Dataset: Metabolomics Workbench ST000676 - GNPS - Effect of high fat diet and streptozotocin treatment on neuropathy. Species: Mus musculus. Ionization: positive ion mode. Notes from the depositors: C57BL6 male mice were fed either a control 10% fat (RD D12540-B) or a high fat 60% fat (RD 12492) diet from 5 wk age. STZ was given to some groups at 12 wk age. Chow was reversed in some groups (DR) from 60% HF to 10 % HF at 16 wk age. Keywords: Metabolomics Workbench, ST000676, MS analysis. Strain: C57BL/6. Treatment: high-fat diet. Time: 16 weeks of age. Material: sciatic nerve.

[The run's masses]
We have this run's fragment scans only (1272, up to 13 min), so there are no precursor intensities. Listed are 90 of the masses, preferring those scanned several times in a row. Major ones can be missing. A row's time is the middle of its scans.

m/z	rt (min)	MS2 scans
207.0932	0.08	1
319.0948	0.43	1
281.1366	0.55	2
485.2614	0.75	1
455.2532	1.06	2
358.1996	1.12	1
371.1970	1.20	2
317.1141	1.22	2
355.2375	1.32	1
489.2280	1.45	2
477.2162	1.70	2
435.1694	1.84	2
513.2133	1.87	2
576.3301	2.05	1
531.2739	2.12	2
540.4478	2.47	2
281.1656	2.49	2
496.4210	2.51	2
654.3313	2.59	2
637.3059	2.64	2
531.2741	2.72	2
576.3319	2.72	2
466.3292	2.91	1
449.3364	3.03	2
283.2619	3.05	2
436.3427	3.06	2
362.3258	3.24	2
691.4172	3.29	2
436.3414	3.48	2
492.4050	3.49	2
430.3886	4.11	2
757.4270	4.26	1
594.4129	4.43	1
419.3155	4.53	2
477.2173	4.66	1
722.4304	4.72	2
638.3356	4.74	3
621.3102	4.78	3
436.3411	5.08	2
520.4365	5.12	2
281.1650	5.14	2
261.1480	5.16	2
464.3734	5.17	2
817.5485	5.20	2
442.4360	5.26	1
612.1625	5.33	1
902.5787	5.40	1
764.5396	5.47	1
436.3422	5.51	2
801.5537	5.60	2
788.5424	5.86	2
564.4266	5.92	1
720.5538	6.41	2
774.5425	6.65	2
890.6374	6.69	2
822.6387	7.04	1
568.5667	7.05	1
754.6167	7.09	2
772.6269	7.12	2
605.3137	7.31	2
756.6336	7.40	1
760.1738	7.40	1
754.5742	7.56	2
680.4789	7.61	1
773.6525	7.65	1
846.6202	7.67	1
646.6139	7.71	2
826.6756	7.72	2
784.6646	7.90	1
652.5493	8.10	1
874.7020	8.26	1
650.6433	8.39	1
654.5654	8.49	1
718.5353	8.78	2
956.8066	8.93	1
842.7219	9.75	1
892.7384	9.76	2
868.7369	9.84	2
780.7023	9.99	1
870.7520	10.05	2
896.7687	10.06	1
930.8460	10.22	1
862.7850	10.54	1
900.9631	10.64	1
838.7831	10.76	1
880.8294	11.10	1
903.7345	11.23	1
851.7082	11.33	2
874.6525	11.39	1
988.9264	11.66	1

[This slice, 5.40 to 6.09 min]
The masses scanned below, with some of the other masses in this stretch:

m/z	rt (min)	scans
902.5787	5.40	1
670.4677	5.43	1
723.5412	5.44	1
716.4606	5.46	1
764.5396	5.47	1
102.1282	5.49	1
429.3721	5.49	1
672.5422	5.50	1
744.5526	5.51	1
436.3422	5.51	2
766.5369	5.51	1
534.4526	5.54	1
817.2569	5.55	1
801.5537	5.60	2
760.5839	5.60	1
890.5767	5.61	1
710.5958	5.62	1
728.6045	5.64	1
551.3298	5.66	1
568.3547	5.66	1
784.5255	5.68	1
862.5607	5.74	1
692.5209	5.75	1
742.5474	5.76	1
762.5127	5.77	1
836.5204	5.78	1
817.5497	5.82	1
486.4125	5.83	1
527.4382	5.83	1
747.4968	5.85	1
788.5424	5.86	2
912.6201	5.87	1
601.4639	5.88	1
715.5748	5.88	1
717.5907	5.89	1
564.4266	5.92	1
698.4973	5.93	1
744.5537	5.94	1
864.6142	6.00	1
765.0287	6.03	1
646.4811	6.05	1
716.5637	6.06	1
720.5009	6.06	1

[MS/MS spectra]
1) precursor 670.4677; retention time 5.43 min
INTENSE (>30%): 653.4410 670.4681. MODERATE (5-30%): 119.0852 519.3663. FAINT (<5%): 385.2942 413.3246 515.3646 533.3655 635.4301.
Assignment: Ion C40H64NO7+, likely [M+NH4]+ of C40H60O7; structure open.
Annotated peaks:
- 119.0852 C9H11+
- 519.3663 C31H51O6+
- 653.4410 C40H61O7+ (loss of NH3)
- 670.4681 C40H64NO7+ precursor

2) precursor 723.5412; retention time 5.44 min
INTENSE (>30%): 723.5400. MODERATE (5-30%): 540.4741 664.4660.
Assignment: Tentatively the lipid SM 34:2;O2 (C39H77N2O6P, [M+Na]+).
Annotated peaks:
- 664.4660 C36H68NNaO6P+ (loss of C3H9N)
- 723.5400 C39H77N2NaO6P+ precursor

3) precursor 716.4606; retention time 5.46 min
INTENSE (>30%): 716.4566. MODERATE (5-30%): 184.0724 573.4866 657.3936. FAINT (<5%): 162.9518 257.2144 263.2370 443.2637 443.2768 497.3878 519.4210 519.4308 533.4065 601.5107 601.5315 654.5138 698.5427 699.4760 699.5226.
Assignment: Ion formula probably C39H68NNaO7P+.

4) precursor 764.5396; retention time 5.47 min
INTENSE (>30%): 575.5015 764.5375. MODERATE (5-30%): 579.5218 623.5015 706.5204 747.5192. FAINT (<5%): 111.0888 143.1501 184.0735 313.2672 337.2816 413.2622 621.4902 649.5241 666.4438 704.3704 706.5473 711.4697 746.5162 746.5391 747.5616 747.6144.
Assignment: Level 3: PG 34:2 | C40H75O10P | [M+NH4]+. Sum composition; the individual chains are not resolved.
Annotated peaks:
- 575.5015 C37H67O4+
- 623.5015 C34H72O7P+
- 747.5192 C40H76O10P+ (loss of NH3)
- 764.5375 C40H79NO10P+ precursor

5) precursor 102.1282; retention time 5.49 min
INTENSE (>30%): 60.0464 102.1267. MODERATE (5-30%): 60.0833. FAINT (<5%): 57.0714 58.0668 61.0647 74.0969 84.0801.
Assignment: Ion formula probably C6H16N+.

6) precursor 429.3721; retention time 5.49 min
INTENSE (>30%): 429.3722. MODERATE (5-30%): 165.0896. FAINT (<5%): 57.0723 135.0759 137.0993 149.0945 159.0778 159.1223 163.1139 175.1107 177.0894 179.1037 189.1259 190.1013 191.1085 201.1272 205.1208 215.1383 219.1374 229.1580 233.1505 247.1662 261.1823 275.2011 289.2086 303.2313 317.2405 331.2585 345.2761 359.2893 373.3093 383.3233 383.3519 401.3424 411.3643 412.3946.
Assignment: The ion is C29H49O2+. A better scan would help confirm this.
Chance of each structure for C29H48O2 [M+H]+:
- Cc1c(C)c2c(c(C)c1O)C=CC(C)(CCCC(C)CCCC(C)CCCC(C)C)O2: 24%
- C=C(C)C(CCC(C)CCCC(C)C)CCC1(C)CCc2c(C)c(O)c(C)c(C)c2O1: 4%
- other: 72%
Annotated peaks:
- 165.0896 C10H13O2+
- 175.1107 C12H15O+
- 201.1272 C14H17O+
- 205.1208 C13H17O2+
- 219.1374 C14H19O2+
- 275.2011 C18H27O2+
- 303.2313 C20H31O2+
- 345.2761 C23H37O2+ (loss of C6H12)
- 401.3424 C27H45O2+ (loss of C2H4)
- 429.3722 C29H49O2+ precursor

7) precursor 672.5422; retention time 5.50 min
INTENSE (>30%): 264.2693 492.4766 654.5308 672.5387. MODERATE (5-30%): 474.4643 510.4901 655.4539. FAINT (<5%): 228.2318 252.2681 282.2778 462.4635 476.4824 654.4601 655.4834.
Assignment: Level 3: HexCer 18:1;O2/14:0 | C38H73NO8 | [M+H]+. Double-bond positions are not determined.
Annotated peaks:
- 264.2693 C18H34N+
- 474.4643 C32H60NO+
- 492.4766 C32H62NO2+
- 510.4901 C32H64NO3+
- 654.5308 C38H72NO7+ (loss of H2O)
- 672.5387 C38H74NO8+ precursor

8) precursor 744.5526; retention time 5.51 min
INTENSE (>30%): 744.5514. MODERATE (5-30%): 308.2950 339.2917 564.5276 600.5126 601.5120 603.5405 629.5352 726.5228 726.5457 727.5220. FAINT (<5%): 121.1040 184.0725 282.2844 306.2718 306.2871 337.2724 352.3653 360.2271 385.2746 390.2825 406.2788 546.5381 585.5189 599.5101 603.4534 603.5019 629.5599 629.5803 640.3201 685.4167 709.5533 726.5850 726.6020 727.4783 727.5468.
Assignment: Ion formula probably C41H79NO8P+. A better scan would help confirm this.
Annotated peaks:
- 184.0725 C5H15NO4P+
- 308.2950 C20H38NO+
- 337.2724 C21H37O3+
- 339.2917 C24H37N+•
- 360.2271 C18H35NO4P+
- 385.2746 C25H37O3+
- 600.5126 C35H71NO4P+
- 629.5599 C38H78O4P+
- 726.5228 C41H75O8P+•
- 726.5457 C41H77NO7P+ (loss of H2O)
- 727.5220 C41H76O8P+ (loss of NH3)
- 727.5468 C41H78NO7P+•
- 744.5514 C41H79NO8P+ precursor

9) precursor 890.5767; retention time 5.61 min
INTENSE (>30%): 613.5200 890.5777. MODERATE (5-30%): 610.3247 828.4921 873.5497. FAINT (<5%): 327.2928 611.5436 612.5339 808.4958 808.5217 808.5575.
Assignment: Level 3: PI 37:4 | C46H81O13P | [M+NH4]+.
Annotated peaks:
- 613.5200 C40H69O4+
- 873.5497 C46H82O13P+ (loss of NH3)
- 890.5777 C46H85NO13P+ precursor

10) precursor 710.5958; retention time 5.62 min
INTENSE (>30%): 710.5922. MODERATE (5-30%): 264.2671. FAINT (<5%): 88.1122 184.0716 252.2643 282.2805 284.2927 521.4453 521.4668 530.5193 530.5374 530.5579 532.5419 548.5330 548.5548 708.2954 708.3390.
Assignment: Ion C42H80NO7+, likely [M+H-H2O]+ of C42H81NO8; structure open.
Annotated peaks:
- 88.1122 C5H14N+
- 264.2671 C18H34N+
- 282.2805 C18H36NO+
- 284.2927 C18H38NO+
- 521.4453 C32H59NO4+•
- 532.5419 C36H70NO+
- 548.5330 C40H68+•
- 710.5922 C42H80NO7+ precursor

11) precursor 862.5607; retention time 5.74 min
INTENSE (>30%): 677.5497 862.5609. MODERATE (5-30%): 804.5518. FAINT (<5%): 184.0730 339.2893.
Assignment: [M+H]+ of PS 42:7, C48H80NO10P.
Annotated peaks:
- 804.5518 C46H79NO8P+ (loss of C2H2O2)
- 862.5609 C48H81NO10P+ precursor

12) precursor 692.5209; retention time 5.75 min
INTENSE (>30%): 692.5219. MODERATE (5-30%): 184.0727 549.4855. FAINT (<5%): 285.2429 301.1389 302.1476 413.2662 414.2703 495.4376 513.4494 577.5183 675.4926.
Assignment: phosphatidylcholine; PC 29:0; C37H74NO8P; [M+H]+.
Annotated peaks:
- 184.0727 C5H15NO4P+
- 285.2429 C17H33O3+
- 301.1389 C11H26O7P+
- 413.2662 C19H42O7P+
- 495.4376 C31H59O4+
- 513.4494 C31H61O5+
- 549.4855 C35H65O4+
- 675.4926 C37H72O8P+ (loss of NH3)
- 692.5219 C37H75NO8P+ precursor

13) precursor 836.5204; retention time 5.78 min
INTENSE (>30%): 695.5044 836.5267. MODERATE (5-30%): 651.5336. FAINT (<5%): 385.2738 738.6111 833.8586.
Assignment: Fragments are those of a phosphatidylethanolamine. Mass fits PE 44:12, C49H74NO8P, as [M+H]+.
Annotated peaks:
- 651.5336 C43H71O4+
- 695.5044 C47H67O4+
- 836.5267 C49H75NO8P+ precursor

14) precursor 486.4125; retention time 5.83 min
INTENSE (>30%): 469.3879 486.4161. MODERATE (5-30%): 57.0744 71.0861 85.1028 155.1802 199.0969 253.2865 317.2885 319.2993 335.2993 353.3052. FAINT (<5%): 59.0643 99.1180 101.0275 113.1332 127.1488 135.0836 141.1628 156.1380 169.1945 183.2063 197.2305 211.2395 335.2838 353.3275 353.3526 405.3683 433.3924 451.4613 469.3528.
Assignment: Ion C28H56NO5+, likely [M+NH4]+ of C28H52O5; structure open.
Annotated peaks:
- 71.0861 C5H11+
- 155.1802 C11H23+
- 169.1945 C12H25+
- 199.0969 C10H15O4+
- 353.3052 C22H41O3+
- 469.3879 C28H53O5+ (loss of NH3)
- 486.4161 C28H56NO5+ precursor

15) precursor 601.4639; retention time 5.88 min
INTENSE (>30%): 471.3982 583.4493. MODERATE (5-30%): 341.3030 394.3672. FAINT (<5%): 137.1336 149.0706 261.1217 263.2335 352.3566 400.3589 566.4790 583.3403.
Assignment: Ion C33H65N2O5S+, likely [M+H]+ of C33H64N2O5S; structure open. Likely class: Fatty Acyls.
Chance of each structure for C33H64N2O5S [M+H]+:
- CCCCCCCCCCCCCCCCCCCCCC(=O)SCCNC(=O)CCNC(=O)C(O)C(C)(C)CO (in silico): 19%
- other: 81%
Annotated peaks:
- 149.0706 C8H9N2O+
- 341.3030 C21H41O3+
- 394.3672 C25H48NO2+
- 583.4493 C33H63N2O4S+ (loss of H2O)

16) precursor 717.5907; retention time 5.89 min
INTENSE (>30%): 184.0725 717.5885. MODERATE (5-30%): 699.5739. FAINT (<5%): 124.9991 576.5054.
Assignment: [M+H]+ of SM 35:1;O2, C40H81N2O6P.
Annotated peaks:
- 184.0725 C5H15NO4P+
- 717.5885 C40H82N2O6P+ precursor

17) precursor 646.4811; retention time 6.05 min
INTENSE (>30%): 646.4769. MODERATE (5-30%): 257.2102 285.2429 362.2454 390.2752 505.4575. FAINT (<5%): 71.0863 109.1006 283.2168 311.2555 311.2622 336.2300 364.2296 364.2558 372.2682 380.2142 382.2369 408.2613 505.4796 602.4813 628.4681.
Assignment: Tentatively the lipid PE O-30:2 (C35H68NO7P, [M+H]+).
Annotated peaks:
- 71.0863 C5H11+
- 109.1006 C8H13+
- 257.2102 C15H29O3+
- 285.2429 C17H33O3+
- 311.2555 C19H35O3+
- 362.2454 C18H37NO4P+
- 382.2369 C17H37NO6P+
- 390.2752 C20H41NO4P+
- 505.4575 C33H61O3+
- 628.4681 C35H67NO6P+ (loss of H2O)
- 646.4769 C35H69NO7P+ precursor

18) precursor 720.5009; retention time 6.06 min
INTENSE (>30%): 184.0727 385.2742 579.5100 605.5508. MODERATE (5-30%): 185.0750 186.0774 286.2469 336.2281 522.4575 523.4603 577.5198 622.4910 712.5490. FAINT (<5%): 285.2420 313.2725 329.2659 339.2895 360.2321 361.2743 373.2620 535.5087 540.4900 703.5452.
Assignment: The ion is C41H71NO7P+. Likely class: Glycerophospholipids.
Annotated peaks:
- 184.0727 C5H15NO4P+
- 285.2420 C17H33O3+
- 313.2725 C19H37O3+
- 336.2281 C16H35NO4P+
- 361.2743 C23H37O3+
- 385.2742 C25H37O3+
- 535.5087 C35H67O3+
- 577.5198 C37H69O4+
- 579.5100 C40H67O2+
- 622.4910 C37H69NO4P+ (loss of C4H2O3)

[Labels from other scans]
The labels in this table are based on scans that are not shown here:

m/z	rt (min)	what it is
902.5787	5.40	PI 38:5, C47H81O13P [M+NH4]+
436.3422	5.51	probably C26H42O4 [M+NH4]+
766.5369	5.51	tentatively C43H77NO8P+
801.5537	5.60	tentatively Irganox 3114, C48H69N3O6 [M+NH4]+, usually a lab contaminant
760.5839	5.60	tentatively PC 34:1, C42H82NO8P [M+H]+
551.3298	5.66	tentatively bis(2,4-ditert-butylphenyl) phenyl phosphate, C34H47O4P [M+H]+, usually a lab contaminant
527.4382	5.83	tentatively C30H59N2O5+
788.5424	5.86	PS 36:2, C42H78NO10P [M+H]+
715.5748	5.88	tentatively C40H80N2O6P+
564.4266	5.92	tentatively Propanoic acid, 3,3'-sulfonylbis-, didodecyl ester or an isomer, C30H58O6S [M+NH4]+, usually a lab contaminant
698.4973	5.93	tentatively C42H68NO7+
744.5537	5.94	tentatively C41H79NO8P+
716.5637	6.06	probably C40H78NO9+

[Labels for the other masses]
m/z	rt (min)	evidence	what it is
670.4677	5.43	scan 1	probably C40H60O7 [M+NH4]+
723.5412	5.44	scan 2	tentatively SM 34:2;O2, C39H77N2O6P [M+Na]+
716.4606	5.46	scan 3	tentatively C39H68NNaO7P+
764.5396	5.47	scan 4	PG 34:2 or its isomer BMP, C40H75O10P [M+NH4]+
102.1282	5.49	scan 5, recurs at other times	tentatively C6H16N+ (perhaps background, or a peak's tail)
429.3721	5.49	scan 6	probably C29H49O2+
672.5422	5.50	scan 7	HexCer 18:1;O2/14:0, C38H73NO8 [M+H]+
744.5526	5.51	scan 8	tentatively C41H79NO8P+
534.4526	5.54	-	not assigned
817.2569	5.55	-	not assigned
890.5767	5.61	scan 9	PI 37:4, C46H81O13P [M+NH4]+
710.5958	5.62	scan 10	probably C42H81NO8 [M+H-H2O]+
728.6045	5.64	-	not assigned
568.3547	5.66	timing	probably [M+NH4]+ of the molecule that gives 551.3298 (tentatively bis(2,4-ditert-butylphenyl) phenyl phosphate), usually a lab contaminant
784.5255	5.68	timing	probably [M+H]+ of the molecule that gives 801.5537 (tentatively Irganox 3114), usually a lab contaminant
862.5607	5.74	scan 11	PS 42:7, C48H80NO10P [M+H]+
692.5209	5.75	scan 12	PC 29:0, C37H74NO8P [M+H]+
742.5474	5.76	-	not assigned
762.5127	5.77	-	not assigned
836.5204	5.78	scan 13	PE 44:12, C49H74NO8P [M+H]+
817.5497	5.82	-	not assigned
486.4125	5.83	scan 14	probably C28H52O5 [M+NH4]+
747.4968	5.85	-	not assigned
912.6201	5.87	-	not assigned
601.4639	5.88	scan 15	probably C33H64N2O5S [M+H]+
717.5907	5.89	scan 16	SM 35:1;O2, C40H81N2O6P [M+H]+
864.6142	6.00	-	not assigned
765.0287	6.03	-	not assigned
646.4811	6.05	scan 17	tentatively PE O-30:2, C35H68NO7P [M+H]+
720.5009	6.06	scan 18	C41H71NO7P+

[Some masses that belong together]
- At 5.60 min, 2 masses probably come from one molecule, tentatively Irganox 3114 (C48H69N3O6), usually a lab contaminant: 801.5537 [M+NH4]+ and 784.5255 [M+H]+.
- At 5.66 min, 2 masses probably come from one molecule, tentatively bis(2,4-ditert-butylphenyl) phenyl phosphate (C34H47O4P), usually a lab contaminant: 551.3298 [M+H]+ and 568.3547 [M+NH4]+.